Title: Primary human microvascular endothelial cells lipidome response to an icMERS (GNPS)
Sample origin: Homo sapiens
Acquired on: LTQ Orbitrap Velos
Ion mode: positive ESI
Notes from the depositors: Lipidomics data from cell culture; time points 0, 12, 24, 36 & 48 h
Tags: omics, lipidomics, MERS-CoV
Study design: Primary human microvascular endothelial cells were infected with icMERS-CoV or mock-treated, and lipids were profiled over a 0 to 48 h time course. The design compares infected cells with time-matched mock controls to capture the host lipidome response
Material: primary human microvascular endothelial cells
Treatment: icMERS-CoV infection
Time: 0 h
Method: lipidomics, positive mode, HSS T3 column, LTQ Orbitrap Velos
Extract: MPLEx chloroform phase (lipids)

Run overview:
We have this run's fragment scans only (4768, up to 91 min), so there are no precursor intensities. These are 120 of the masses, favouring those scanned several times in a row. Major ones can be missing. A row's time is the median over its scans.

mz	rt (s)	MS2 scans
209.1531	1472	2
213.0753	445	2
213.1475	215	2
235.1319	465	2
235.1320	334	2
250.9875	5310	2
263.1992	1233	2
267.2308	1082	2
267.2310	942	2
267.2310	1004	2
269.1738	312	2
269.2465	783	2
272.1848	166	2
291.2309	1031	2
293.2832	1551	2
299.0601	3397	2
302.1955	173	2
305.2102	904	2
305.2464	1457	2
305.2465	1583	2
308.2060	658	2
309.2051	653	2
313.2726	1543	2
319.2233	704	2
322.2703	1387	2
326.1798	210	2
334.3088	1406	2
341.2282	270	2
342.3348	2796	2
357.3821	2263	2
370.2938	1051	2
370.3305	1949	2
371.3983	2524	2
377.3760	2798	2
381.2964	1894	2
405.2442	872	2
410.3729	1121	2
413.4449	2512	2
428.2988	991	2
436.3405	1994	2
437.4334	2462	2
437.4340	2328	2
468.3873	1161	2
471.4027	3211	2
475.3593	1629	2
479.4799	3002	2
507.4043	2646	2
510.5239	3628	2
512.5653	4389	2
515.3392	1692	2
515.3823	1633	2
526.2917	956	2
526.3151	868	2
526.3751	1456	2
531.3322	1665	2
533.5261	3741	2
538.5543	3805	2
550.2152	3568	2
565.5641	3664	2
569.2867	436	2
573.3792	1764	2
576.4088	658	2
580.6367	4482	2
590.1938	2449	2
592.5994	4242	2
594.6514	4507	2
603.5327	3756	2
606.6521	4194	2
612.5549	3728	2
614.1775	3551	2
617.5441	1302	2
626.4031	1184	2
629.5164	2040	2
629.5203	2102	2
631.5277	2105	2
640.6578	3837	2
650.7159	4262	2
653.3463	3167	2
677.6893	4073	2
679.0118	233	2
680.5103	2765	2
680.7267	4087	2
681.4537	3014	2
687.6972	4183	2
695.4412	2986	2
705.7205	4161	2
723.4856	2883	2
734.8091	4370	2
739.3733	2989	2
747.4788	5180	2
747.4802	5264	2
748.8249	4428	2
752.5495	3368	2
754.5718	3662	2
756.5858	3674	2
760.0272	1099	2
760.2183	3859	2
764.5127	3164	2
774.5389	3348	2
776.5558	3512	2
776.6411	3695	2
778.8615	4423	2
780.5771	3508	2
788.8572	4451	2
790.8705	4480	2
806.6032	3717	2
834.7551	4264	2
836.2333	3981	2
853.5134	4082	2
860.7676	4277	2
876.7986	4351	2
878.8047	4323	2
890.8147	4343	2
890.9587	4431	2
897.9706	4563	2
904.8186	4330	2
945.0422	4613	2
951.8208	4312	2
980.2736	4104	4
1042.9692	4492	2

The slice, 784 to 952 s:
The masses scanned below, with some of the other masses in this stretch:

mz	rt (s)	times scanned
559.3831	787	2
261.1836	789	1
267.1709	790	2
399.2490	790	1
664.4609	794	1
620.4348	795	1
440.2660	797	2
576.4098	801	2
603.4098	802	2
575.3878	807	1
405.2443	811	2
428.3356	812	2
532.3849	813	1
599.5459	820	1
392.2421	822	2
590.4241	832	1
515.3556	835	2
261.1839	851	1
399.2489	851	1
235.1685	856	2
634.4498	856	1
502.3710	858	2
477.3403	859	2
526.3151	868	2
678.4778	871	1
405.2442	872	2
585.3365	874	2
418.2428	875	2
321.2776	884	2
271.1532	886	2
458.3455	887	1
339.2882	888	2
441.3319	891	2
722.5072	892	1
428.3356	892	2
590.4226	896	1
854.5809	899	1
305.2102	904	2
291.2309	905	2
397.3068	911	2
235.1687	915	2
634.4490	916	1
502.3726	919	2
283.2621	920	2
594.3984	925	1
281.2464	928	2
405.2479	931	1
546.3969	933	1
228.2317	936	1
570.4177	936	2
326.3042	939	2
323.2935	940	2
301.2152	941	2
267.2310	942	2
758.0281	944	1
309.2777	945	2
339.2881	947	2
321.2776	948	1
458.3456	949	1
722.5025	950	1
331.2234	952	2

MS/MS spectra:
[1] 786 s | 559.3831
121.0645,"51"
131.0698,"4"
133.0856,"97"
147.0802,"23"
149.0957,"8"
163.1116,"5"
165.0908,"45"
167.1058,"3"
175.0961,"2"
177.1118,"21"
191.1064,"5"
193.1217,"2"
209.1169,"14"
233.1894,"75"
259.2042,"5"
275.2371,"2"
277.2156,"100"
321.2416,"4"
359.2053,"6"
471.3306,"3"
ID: Likely formula C30H54O9 ([M+H]+, ion C30H55O9+). Estimated probability 0.95.
Peak formulas, by exact mass: 121.0645 C8H9O+; 131.0698 C6H11O3+; 133.0856 C6H13O3+; 147.0802 C10H11O+; 149.0957 C10H13O+; 163.1116 C11H15O+; 165.0908 C10H13O2+; 177.1118 C8H17O4+; 191.1064 C12H15O2+; 209.1169 C12H17O3+; 233.1894 C16H25O+; 259.2042 C18H27O+; 277.2156 C18H29O2+; 359.2053 C18H31O7+
Candidates for C30H54O9 [M+H]+, with the chance of each: Anapoe-X-114, CC(C)(C)CC(C)(C)c1ccc(OCCOCCOCCOCCOCCOCCOCCOCCO)cc1, p=0.38; CCCCCCCCc1ccc(OCCOCCOCCOCCOCCOCCOCCOCCO)cc1, p=0.15; none of these, p=0.47

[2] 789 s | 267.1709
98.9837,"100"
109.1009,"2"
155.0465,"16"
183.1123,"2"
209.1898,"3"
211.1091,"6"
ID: Tributyl phosphate, CCCCOP(=O)(OCCCC)OCCCC; C12H27O4P, [M+H]+. No standard was run. Estimated probability 0.91. Likely class: Organic phosphoric acids and derivatives.
Peak formulas, by exact mass: 98.9837 H4O4P+; 155.0465 C4H12O4P+; 211.1091 C8H20O4P+ (piece *OP(=O)(OCCCC)OCCCC)
Candidates for C12H27O4P [M+H]+, with the chance of each: Tributyl phosphate, CCCCOP(=O)(OCCCC)OCCCC, p=0.91; none of these, p=0.09

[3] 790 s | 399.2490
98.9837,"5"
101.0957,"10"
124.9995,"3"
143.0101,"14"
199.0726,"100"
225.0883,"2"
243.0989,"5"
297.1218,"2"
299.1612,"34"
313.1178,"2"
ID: Neutral formula C18H39O7P ([M+H]+); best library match Tri(butoxyethyl)phosphate, SMILES CCCCOCCOP(=O)(OCCOCCCC)OCCOCCCC. Class: Organic acids and derivatives > Organic phosphoric acids and derivatives.
Peak formulas, by exact mass: 98.9837 H4O4P+; 101.0957 C6H13O+ (piece *CCOCCCC); 124.9995 C2H6O4P+; 143.0101 C2H8O5P+; 199.0726 C6H16O5P+; 225.0883 C8H18O5P+; 243.0989 C8H20O6P+; 299.1612 C12H28O6P+ (piece *OP(=O)(OCCOCCCC)OCCOCCCC)

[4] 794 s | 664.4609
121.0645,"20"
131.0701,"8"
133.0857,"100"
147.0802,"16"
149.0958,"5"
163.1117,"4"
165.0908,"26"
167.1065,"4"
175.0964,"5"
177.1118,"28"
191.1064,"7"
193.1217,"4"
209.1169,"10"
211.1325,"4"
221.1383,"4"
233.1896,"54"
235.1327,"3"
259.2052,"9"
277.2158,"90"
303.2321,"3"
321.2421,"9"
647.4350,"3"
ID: Likely formula C34H62O11 ([M+NH4]+, ion C34H66NO11+). Estimated probability 0.97. Likely class: Benzene and substituted derivatives.
Peak formulas, by exact mass: 121.0645 C8H9O+; 131.0701 C6H11O3+; 133.0857 C6H13O3+; 147.0802 C10H11O+; 149.0958 C10H13O+; 165.0908 C10H13O2+; 167.1065 C10H15O2+; 175.0964 C8H15O4+; 177.1118 C8H17O4+; 191.1064 C12H15O2+; 209.1169 C12H17O3+; 221.1383 C10H21O5+; 233.1896 C16H25O+; 259.2052 C18H27O+; 277.2158 C18H29O2+; 321.2421 C20H33O3+
Candidates for C34H62O11 [M+NH4]+, with the chance of each: Oxtoxynol-10, CC(C)(C)CC(C)(C)c1ccc(OCCOCCOCCOCCOCCOCCOCCOCCOCCOCCO)cc1, p=0.47; CCCCCCCCc1ccc(OCCOCCOCCOCCOCCOCCOCCOCCOCCOCCO)cc1, p=0.09; CCCCCC(C)(C)c1ccc(OCCOCCOCCOCCOCCOCCOCCOCCOCCOCCO)cc1, p=0.03; none of these, p=0.41

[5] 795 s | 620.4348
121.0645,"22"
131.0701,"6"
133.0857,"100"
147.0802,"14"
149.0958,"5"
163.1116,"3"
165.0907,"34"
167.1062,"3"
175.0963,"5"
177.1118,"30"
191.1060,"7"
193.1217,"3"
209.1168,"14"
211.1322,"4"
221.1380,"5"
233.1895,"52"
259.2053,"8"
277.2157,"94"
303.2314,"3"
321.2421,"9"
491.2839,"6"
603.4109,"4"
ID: Likely formula C32H58O10 ([M+NH4]+, ion C32H62NO10+). Estimated probability 1.00. Likely class: Benzene and substituted derivatives.
Peak formulas, by exact mass: 121.0645 C8H9O+; 131.0701 C6H11O3+; 133.0857 C6H13O3+; 147.0802 C10H11O+; 149.0958 C10H13O+; 165.0907 C10H13O2+; 175.0963 C8H15O4+; 177.1118 C8H17O4+; 191.1060 C12H15O2+; 209.1168 C12H17O3+; 221.1380 C10H21O5+; 233.1895 C16H25O+; 259.2053 C18H27O+; 277.2157 C18H29O2+; 321.2421 C20H33O3+; 491.2839 C24H43O10+; 603.4109 C32H59O10+
Candidates for C32H58O10 [M+NH4]+, with the chance of each: Igepal CA, CC(C)(C)CC(C)(C)c1ccc(OCCOCCOCCOCCOCCOCCOCCOCCOCCO)cc1, p=0.44; CCCCCCCCc1ccc(OCCOCCOCCOCCOCCOCCOCCOCCOCCO)cc1, p=0.14; none of these, p=0.42

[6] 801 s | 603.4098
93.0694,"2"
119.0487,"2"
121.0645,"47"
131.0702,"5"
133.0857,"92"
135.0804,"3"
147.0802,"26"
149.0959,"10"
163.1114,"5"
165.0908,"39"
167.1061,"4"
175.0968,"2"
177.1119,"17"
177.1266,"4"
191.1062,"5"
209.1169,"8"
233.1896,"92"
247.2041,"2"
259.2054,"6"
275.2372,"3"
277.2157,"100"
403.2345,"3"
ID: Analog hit: Nonoxynol-9 | CCCCCCCCCc1ccc(OCCOCCOCCOCCOCCOCCOCCOCCOCCO)cc1 | [M+H]+ | delta -14.0157 | -CH2. That gives C32H58O10 ([M+H]+). Reads as one CH2 fewer (demethylated form or lower homolog). Treat the relationship as a lead only.
Peak formulas, by exact mass: 121.0645 C8H9O+; 133.0857 C6H13O3+; 147.0802 C10H11O+; 165.0908 C10H13O2+; 177.1119 C8H17O4+; 209.1169 C12H17O3+; 233.1896 C16H25O+; 247.2041 C17H27O+; 277.2157 C18H29O2+

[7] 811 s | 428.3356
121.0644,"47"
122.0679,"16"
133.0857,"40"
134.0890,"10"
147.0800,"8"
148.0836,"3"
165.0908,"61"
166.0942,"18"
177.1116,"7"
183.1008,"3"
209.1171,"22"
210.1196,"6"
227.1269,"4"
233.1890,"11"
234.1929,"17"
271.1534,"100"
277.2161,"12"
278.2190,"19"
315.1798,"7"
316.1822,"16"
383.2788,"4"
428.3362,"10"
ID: Likely formula C24H42O5 ([M+NH4]+, ion C24H46NO5+). Estimated probability 0.93.
Peak formulas, by exact mass: 121.0644 C8H9O+; 147.0800 C10H11O+; 165.0908 C10H13O2+; 209.1171 C12H17O3+; 233.1890 C16H25O+; 271.1534 C14H23O5+; 428.3362 precursor

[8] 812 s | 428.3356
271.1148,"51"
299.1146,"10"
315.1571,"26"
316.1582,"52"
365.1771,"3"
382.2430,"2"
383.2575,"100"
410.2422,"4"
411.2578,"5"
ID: Composition C24H46NO5+; not identified further. This scan alone may not settle the call. Some main peaks are unassigned, so the spectrum may be mixed.

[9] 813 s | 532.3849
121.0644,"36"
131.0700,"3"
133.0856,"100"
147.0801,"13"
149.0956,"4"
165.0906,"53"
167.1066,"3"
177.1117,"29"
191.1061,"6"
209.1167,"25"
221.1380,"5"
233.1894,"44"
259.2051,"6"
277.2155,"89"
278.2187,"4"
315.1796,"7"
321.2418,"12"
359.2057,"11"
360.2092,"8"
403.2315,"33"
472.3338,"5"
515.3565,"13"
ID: Likely CC(C)(C)CC(C)(C)c1ccc(OCCOCCOCCOCCOCCOCCOCCO)cc1 (C28H50O8, [M+NH4]+). Estimated probability 0.74. Likely class: Benzene and substituted derivatives.
Peak formulas, by exact mass: 121.0644 C8H9O+; 147.0801 C10H11O+; 165.0906 C10H13O2+; 191.1061 C12H15O2+; 209.1167 C12H17O3+; 233.1894 C16H25O+ (piece *CCOc1ccc(C(C)(C)CC(C)(C)C)cc1); 259.2051 C18H27O+; 277.2155 C18H29O2+ (piece *CCOCCOc1ccc(C(C)(C)CC(C)(C)C)cc1); 315.1796 C16H27O6+; 359.2057 C18H31O7+; 403.2315 C20H35O8+ (piece *c1ccc(OCCOCCOCCOCCOCCOCCOCCO)cc1); 515.3565 C28H51O8+
Candidates for C28H50O8 [M+NH4]+, with the chance of each: CC(C)(C)CC(C)(C)c1ccc(OCCOCCOCCOCCOCCOCCOCCO)cc1, p=0.74; none of these, p=0.26

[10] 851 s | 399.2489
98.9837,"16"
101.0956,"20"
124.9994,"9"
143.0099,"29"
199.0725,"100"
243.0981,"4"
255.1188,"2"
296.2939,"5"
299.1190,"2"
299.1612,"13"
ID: [M+H]+ of C18H39O7P. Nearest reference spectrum Tri(butoxyethyl)phosphate, CCCCOCCOP(=O)(OCCOCCCC)OCCOCCCC; the fit is partial, so an isomer is as likely. (Organic acids and derivatives / Organic phosphoric acids and derivatives).
Peak formulas, by exact mass: 124.9994 C2H6O4P+; 143.0099 C2H8O5P+; 199.0725 C6H16O5P+; 243.0981 C8H20O6P+; 299.1612 C12H28O6P+

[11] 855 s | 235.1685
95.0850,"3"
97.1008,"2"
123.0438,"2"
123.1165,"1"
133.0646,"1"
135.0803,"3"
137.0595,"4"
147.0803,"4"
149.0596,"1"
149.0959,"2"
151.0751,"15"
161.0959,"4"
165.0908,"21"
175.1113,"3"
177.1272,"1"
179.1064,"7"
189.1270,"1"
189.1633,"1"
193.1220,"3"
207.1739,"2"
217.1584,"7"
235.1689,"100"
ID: Likely formula C15H22O2 ([M+H]+, ion C15H23O2+). Estimated probability 0.97. Likely class: Organooxygen compounds.
Peak formulas, by exact mass: 95.0850 C7H11+; 97.1008 C7H13+; 123.0438 C7H7O2+; 123.1165 C9H15+; 133.0646 C9H9O+; 135.0803 C9H11O+; 137.0595 C8H9O2+; 147.0803 C10H11O+; 149.0596 C9H9O2+; 149.0959 C10H13O+; 151.0751 C9H11O2+; 161.0959 C11H13O+; 165.0908 C10H13O2+; 175.1113 C12H15O+; 177.1272 C12H17O+; 179.1064 C11H15O2+; 189.1270 C13H17O+; 189.1633 C14H21+; 193.1220 C12H17O2+; 207.1739 C14H23O+; 217.1584 C15H21O+; 235.1689 precursor

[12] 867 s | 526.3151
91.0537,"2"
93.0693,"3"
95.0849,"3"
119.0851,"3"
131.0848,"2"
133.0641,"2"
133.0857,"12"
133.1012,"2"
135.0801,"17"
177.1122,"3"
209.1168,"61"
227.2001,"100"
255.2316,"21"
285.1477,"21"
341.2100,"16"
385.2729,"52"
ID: Likely formula C31H40O6 ([M+NH4]+, ion C31H44NO6+). Estimated probability 0.99. Likely class: Benzene and substituted derivatives.
Peak formulas, by exact mass: 135.0801 C9H11O+; 209.1168 C12H17O3+; 227.2001 C14H27O2+; 255.2316 C16H31O2+; 285.1477 C18H21O3+; 341.2100 C22H29O3+; 385.2729 C25H37O3+

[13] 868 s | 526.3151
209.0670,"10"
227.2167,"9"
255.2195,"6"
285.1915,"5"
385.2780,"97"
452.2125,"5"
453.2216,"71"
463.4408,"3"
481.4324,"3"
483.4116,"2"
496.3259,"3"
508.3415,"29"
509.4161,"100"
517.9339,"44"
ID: Composition C31H44NO6+; not identified further. This scan alone may not settle the call. Some main peaks are unassigned, so the spectrum may be mixed.

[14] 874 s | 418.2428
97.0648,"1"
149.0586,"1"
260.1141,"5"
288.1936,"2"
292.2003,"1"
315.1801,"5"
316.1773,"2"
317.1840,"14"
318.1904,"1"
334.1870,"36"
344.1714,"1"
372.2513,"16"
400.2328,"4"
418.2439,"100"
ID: Likely formula C21H31N5O4 ([M+H]+, ion C21H32N5O4+). Estimated probability 0.92.
Peak formulas, by exact mass: 260.1141 C12H14N5O2+; 315.1801 C17H23N4O2+; 334.1870 C16H24N5O3+; 400.2328 C21H30N5O3+; 418.2439 precursor

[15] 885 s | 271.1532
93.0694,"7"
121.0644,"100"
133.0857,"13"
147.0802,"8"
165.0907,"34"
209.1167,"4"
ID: Composition C14H23O5+; not identified further. Estimated probability 1.00. Likely class: Phenol ethers.
Peak formulas, by exact mass: 93.0694 C7H9+; 121.0644 C8H9O+; 133.0857 C6H13O3+; 147.0802 C10H11O+; 165.0907 C10H13O2+; 209.1167 C12H17O3+

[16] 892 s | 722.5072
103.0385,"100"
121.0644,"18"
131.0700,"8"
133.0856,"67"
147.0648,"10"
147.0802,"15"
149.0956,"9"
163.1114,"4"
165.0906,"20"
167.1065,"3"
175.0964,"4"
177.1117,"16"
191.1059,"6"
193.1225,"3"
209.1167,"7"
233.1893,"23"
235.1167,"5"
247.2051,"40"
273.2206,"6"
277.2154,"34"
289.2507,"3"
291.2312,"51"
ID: Formula candidates: C41H73NO7P+, score 0.29. Small ions: 149.0956 C10H13O+, 147.0648 C6H11O4+, 133.0856 C6H13O3+, 131.0700 C6H11O3+, 121.0644 C8H9O+, 103.0385 C4H7O3+.

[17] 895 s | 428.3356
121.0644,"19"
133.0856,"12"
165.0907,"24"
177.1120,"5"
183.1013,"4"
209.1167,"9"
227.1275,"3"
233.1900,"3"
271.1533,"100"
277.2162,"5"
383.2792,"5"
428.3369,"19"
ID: Composition C24H46NO5+; not identified further. Estimated probability 0.98. Likely class: Benzene and substituted derivatives.
Peak formulas, by exact mass: 121.0644 C8H9O+; 165.0907 C10H13O2+; 183.1013 C10H15O3+; 209.1167 C12H17O3+; 271.1533 C14H23O5+; 383.2792 C22H39O5+; 428.3369 precursor

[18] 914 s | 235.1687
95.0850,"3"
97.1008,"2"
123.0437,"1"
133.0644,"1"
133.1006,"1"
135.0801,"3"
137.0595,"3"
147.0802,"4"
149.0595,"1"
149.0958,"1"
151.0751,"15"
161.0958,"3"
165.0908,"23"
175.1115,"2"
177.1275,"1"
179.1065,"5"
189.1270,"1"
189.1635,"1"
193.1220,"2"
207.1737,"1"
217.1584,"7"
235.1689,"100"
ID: Likely formula C15H22O2 ([M+H]+, ion C15H23O2+). Estimated probability 0.98. Likely class: Organooxygen compounds.
Peak formulas, by exact mass: 95.0850 C7H11+; 97.1008 C7H13+; 123.0437 C7H7O2+; 133.0644 C9H9O+; 135.0801 C9H11O+; 137.0595 C8H9O2+; 147.0802 C10H11O+; 149.0958 C10H13O+; 151.0751 C9H11O2+; 161.0958 C11H13O+; 165.0908 C10H13O2+; 175.1115 C12H15O+; 179.1065 C11H15O2+; 189.1270 C13H17O+; 193.1220 C12H17O2+; 207.1737 C14H23O+; 217.1584 C15H21O+; 235.1689 precursor

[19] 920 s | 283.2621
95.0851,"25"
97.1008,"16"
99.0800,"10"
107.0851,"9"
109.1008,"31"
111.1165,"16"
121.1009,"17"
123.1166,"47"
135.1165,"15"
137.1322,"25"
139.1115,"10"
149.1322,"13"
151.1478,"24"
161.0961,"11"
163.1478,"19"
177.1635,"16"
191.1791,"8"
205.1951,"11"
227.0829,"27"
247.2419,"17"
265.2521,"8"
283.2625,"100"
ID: Likely formula C18H34O2 ([M+H]+, ion C18H35O2+). Estimated probability 0.91.
Peak formulas, by exact mass: 95.0851 C7H11+; 97.1008 C7H13+; 99.0800 C6H11O+; 107.0851 C8H11+; 109.1008 C8H13+; 111.1165 C8H15+; 121.1009 C9H13+; 123.1166 C9H15+; 135.1165 C10H15+; 137.1322 C10H17+; 139.1115 C9H15O+; 149.1322 C11H17+; 151.1478 C11H19+; 205.1951 C15H25+; 247.2419 C18H31+; 265.2521 C18H33O+; 283.2625 precursor

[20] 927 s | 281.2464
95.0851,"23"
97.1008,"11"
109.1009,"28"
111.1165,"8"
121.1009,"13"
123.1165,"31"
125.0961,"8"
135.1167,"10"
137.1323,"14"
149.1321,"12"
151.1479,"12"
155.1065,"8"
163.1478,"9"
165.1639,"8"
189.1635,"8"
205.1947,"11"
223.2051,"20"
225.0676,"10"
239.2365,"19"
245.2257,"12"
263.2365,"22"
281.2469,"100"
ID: Composition C18H33O2+; not identified further. Estimated probability 1.00.
Peak formulas, by exact mass: 95.0851 C7H11+; 97.1008 C7H13+; 109.1009 C8H13+; 111.1165 C8H15+; 121.1009 C9H13+; 123.1165 C9H15+; 125.0961 C8H13O+; 135.1167 C10H15+; 137.1323 C10H17+; 149.1321 C11H17+; 151.1479 C11H19+; 155.1065 C9H15O2+; 163.1478 C12H19+; 165.1639 C12H21+; 205.1947 C15H25+; 223.2051 C15H27O+; 239.2365 C16H31O+; 245.2257 C18H29+; 263.2365 C18H31O+; 281.2469 precursor

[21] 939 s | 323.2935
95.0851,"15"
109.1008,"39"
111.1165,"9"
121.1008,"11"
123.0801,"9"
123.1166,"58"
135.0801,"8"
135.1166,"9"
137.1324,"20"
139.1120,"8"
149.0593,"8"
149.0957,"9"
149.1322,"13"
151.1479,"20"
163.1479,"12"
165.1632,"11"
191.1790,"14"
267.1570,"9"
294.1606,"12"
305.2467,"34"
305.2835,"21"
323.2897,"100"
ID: Composition C21H39O2+; not identified further. Estimated probability 0.99.
Peak formulas, by exact mass: 95.0851 C7H11+; 109.1008 C8H13+; 111.1165 C8H15+; 121.1008 C9H13+; 123.0801 C8H11O+; 123.1166 C9H15+; 135.0801 C9H11O+; 135.1166 C10H15+; 137.1324 C10H17+; 139.1120 C9H15O+; 149.0957 C10H13O+; 149.1322 C11H17+; 151.1479 C11H19+; 163.1479 C12H19+; 165.1632 C12H21+; 191.1790 C14H23+; 305.2835 C21H37O+

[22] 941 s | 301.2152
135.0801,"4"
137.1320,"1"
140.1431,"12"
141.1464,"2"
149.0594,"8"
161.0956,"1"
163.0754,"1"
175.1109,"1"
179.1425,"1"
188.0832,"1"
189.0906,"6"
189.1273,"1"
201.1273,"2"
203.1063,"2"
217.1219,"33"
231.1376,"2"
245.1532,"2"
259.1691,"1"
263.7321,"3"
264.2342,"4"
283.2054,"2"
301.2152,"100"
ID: Likely formula C20H28O2 ([M+H]+, ion C20H29O2+). Estimated probability 0.92.
Peak formulas, by exact mass: 135.0801 C9H11O+; 137.1320 C10H17+; 149.0594 C9H9O2+; 175.1109 C12H15O+; 179.1425 C12H19O+; 189.0906 C12H13O2+; 201.1273 C14H17O+; 203.1063 C13H15O2+; 217.1219 C14H17O2+; 231.1376 C15H19O2+; 245.1532 C16H21O2+; 283.2054 C20H27O+; 301.2152 precursor

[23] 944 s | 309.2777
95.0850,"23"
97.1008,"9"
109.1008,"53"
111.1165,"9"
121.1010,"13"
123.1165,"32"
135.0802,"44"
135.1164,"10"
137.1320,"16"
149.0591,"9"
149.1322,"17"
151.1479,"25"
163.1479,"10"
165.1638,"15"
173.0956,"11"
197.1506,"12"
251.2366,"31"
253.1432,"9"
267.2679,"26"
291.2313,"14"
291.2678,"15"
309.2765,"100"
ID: Composition C20H37O2+; not identified further. Estimated probability 1.00.
Peak formulas, by exact mass: 95.0850 C7H11+; 97.1008 C7H13+; 109.1008 C8H13+; 111.1165 C8H15+; 121.1010 C9H13+; 123.1165 C9H15+; 135.0802 C9H11O+; 135.1164 C10H15+; 137.1320 C10H17+; 149.1322 C11H17+; 151.1479 C11H19+; 163.1479 C12H19+; 165.1638 C12H21+; 251.2366 C17H31O+; 267.2679 C18H35O+; 291.2678 C20H35O+; 309.2765 precursor

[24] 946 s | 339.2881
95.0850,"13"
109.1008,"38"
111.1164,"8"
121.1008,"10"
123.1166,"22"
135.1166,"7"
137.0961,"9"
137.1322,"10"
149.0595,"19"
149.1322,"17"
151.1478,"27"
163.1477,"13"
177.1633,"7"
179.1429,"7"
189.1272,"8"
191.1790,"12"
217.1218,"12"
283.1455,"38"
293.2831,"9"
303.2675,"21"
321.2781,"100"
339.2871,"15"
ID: Composition C21H39O3+; not identified further. Estimated probability 0.99.
Peak formulas, by exact mass: 95.0850 C7H11+; 109.1008 C8H13+; 111.1164 C8H15+; 121.1008 C9H13+; 123.1166 C9H15+; 135.1166 C10H15+; 137.0961 C9H13O+; 137.1322 C10H17+; 149.1322 C11H17+; 151.1478 C11H19+; 163.1477 C12H19+; 177.1633 C13H21+; 179.1429 C12H19O+; 191.1790 C14H23+; 293.2831 C20H37O+; 303.2675 C21H35O+; 321.2781 C21H37O2+; 339.2871 precursor

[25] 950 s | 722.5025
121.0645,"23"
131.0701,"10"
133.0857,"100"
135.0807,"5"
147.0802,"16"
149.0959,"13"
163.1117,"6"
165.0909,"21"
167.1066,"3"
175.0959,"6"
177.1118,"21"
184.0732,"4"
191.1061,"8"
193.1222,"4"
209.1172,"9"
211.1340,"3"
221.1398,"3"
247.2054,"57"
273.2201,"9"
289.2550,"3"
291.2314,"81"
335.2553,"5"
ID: [M+NH4]+ of C37H68O12; a weak lead is CCCCCCCCCc1ccc(OCCOCCOCCOCCOCCOCCOCCOCCOCCOCCOCCO)cc1 or something close to it. Estimated probability 0.53. Likely class: Phenol ethers.
Peak formulas, by exact mass: 121.0645 C8H9O+; 131.0701 C6H11O3+; 133.0857 C6H13O3+; 135.0807 C9H11O+; 147.0802 C10H11O+; 149.0959 C10H13O+; 163.1117 C11H15O+; 165.0909 C10H13O2+; 175.0959 C8H15O4+; 177.1118 C8H17O4+; 191.1061 C12H15O2+; 193.1222 C12H17O2+; 209.1172 C12H17O3+; 247.2054 C17H27O+; 273.2201 C19H29O+; 291.2314 C19H31O2+
Candidates for C37H68O12 [M+NH4]+, with the chance of each: CCCCCCCCCc1ccc(OCCOCCOCCOCCOCCOCCOCCOCCOCCOCCOCCO)cc1, p=0.39; CCCCCCC(C)(C)c1ccc(OCCOCCOCCOCCOCCOCCOCCOCCOCCOCCOCCO)cc1, p=0.05; CCC(C)CCC(CC)c1ccc(OCCOCCOCCOCCOCCOCCOCCOCCOCCOCCOCCO)cc1, p=0.05; CCCCCC(C)(CC)c1ccc(OCCOCCOCCOCCOCCOCCOCCOCCOCCOCCOCCO)cc1, p=0.04; none of these, p=0.47

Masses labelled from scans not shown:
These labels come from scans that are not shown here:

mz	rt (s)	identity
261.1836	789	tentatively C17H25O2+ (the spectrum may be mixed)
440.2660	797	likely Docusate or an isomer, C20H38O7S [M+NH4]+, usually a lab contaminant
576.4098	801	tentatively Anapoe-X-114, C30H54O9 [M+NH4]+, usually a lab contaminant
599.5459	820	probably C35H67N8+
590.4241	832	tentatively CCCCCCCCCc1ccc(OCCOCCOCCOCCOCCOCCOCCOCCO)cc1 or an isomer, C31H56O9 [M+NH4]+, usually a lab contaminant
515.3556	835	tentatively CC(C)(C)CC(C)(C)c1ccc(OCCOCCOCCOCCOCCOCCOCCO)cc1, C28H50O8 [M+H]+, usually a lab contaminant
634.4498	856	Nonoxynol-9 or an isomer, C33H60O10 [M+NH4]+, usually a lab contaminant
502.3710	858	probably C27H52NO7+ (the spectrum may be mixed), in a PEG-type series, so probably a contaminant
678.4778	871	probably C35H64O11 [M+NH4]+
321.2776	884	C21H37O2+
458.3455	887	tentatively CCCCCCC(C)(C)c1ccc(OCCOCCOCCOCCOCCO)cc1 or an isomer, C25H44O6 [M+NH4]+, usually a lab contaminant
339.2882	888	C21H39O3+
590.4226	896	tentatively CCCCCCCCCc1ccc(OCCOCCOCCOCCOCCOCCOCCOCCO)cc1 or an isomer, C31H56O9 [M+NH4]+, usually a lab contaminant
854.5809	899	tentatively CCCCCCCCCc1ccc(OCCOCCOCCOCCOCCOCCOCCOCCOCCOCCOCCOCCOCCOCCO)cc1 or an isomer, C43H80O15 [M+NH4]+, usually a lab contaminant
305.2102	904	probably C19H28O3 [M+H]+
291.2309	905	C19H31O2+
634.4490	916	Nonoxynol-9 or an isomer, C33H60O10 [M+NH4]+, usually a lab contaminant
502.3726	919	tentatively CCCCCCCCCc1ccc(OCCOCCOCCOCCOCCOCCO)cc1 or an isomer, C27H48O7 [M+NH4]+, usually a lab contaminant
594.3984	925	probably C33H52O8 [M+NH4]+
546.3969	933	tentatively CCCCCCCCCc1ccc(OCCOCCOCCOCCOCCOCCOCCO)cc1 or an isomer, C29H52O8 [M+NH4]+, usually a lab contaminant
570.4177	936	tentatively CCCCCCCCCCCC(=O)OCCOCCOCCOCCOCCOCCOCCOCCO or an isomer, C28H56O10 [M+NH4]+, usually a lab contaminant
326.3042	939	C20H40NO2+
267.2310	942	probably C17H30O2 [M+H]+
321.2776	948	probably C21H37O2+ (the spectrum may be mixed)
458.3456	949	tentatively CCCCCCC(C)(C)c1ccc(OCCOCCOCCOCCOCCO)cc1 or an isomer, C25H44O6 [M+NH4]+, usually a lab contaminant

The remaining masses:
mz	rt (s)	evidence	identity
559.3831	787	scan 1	probably C30H54O9 [M+H]+
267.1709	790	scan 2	Tributyl phosphate, C12H27O4P [M+H]+, usually a lab contaminant
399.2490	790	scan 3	putatively Tri(butoxyethyl)phosphate, C18H39O7P [M+H]+, usually a lab contaminant
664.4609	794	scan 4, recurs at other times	probably C34H62O11 [M+NH4]+ (perhaps background, or a peak's tail)
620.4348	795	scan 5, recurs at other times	probably C32H58O10 [M+NH4]+ (perhaps background, or a peak's tail)
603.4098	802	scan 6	probably C32H58O10 [M+H]+
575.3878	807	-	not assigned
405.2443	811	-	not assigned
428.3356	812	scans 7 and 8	probably C24H42O5 [M+NH4]+
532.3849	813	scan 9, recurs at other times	likely CC(C)(C)CC(C)(C)c1ccc(OCCOCCOCCOCCOCCOCCOCCO)cc1, C28H50O8 [M+NH4]+, usually a lab contaminant (perhaps background, or a peak's tail)
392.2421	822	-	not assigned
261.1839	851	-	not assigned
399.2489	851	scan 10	tentatively Tri(butoxyethyl)phosphate or an isomer, C18H39O7P [M+H]+, usually a lab contaminant
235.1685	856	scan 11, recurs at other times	probably C15H22O2 [M+H]+ (perhaps background, or a peak's tail)
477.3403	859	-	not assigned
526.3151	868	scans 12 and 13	probably C31H40O6 [M+NH4]+
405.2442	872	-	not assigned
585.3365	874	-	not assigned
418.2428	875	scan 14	probably C21H31N5O4 [M+H]+
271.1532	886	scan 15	C14H23O5+
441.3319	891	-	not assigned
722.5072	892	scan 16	not assigned
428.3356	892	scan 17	C24H46NO5+
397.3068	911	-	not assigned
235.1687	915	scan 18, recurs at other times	probably C15H22O2 [M+H]+ (perhaps background, or a peak's tail)
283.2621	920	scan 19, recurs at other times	probably C18H34O2 [M+H]+ (perhaps background, or a peak's tail)
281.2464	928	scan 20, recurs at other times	C18H33O2+ (perhaps background, or a peak's tail)
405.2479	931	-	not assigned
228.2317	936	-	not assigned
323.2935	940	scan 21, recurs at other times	C21H39O2+ (perhaps background, or a peak's tail)
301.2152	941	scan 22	probably C20H28O2 [M+H]+
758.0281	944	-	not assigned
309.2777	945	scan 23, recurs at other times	C20H37O2+ (perhaps background, or a peak's tail)
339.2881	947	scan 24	C21H39O3+
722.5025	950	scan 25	tentatively CCCCCCCCCc1ccc(OCCOCCOCCOCCOCCOCCOCCOCCOCCOCCOCCO)cc1 or an isomer, C37H68O12 [M+NH4]+, usually a lab contaminant
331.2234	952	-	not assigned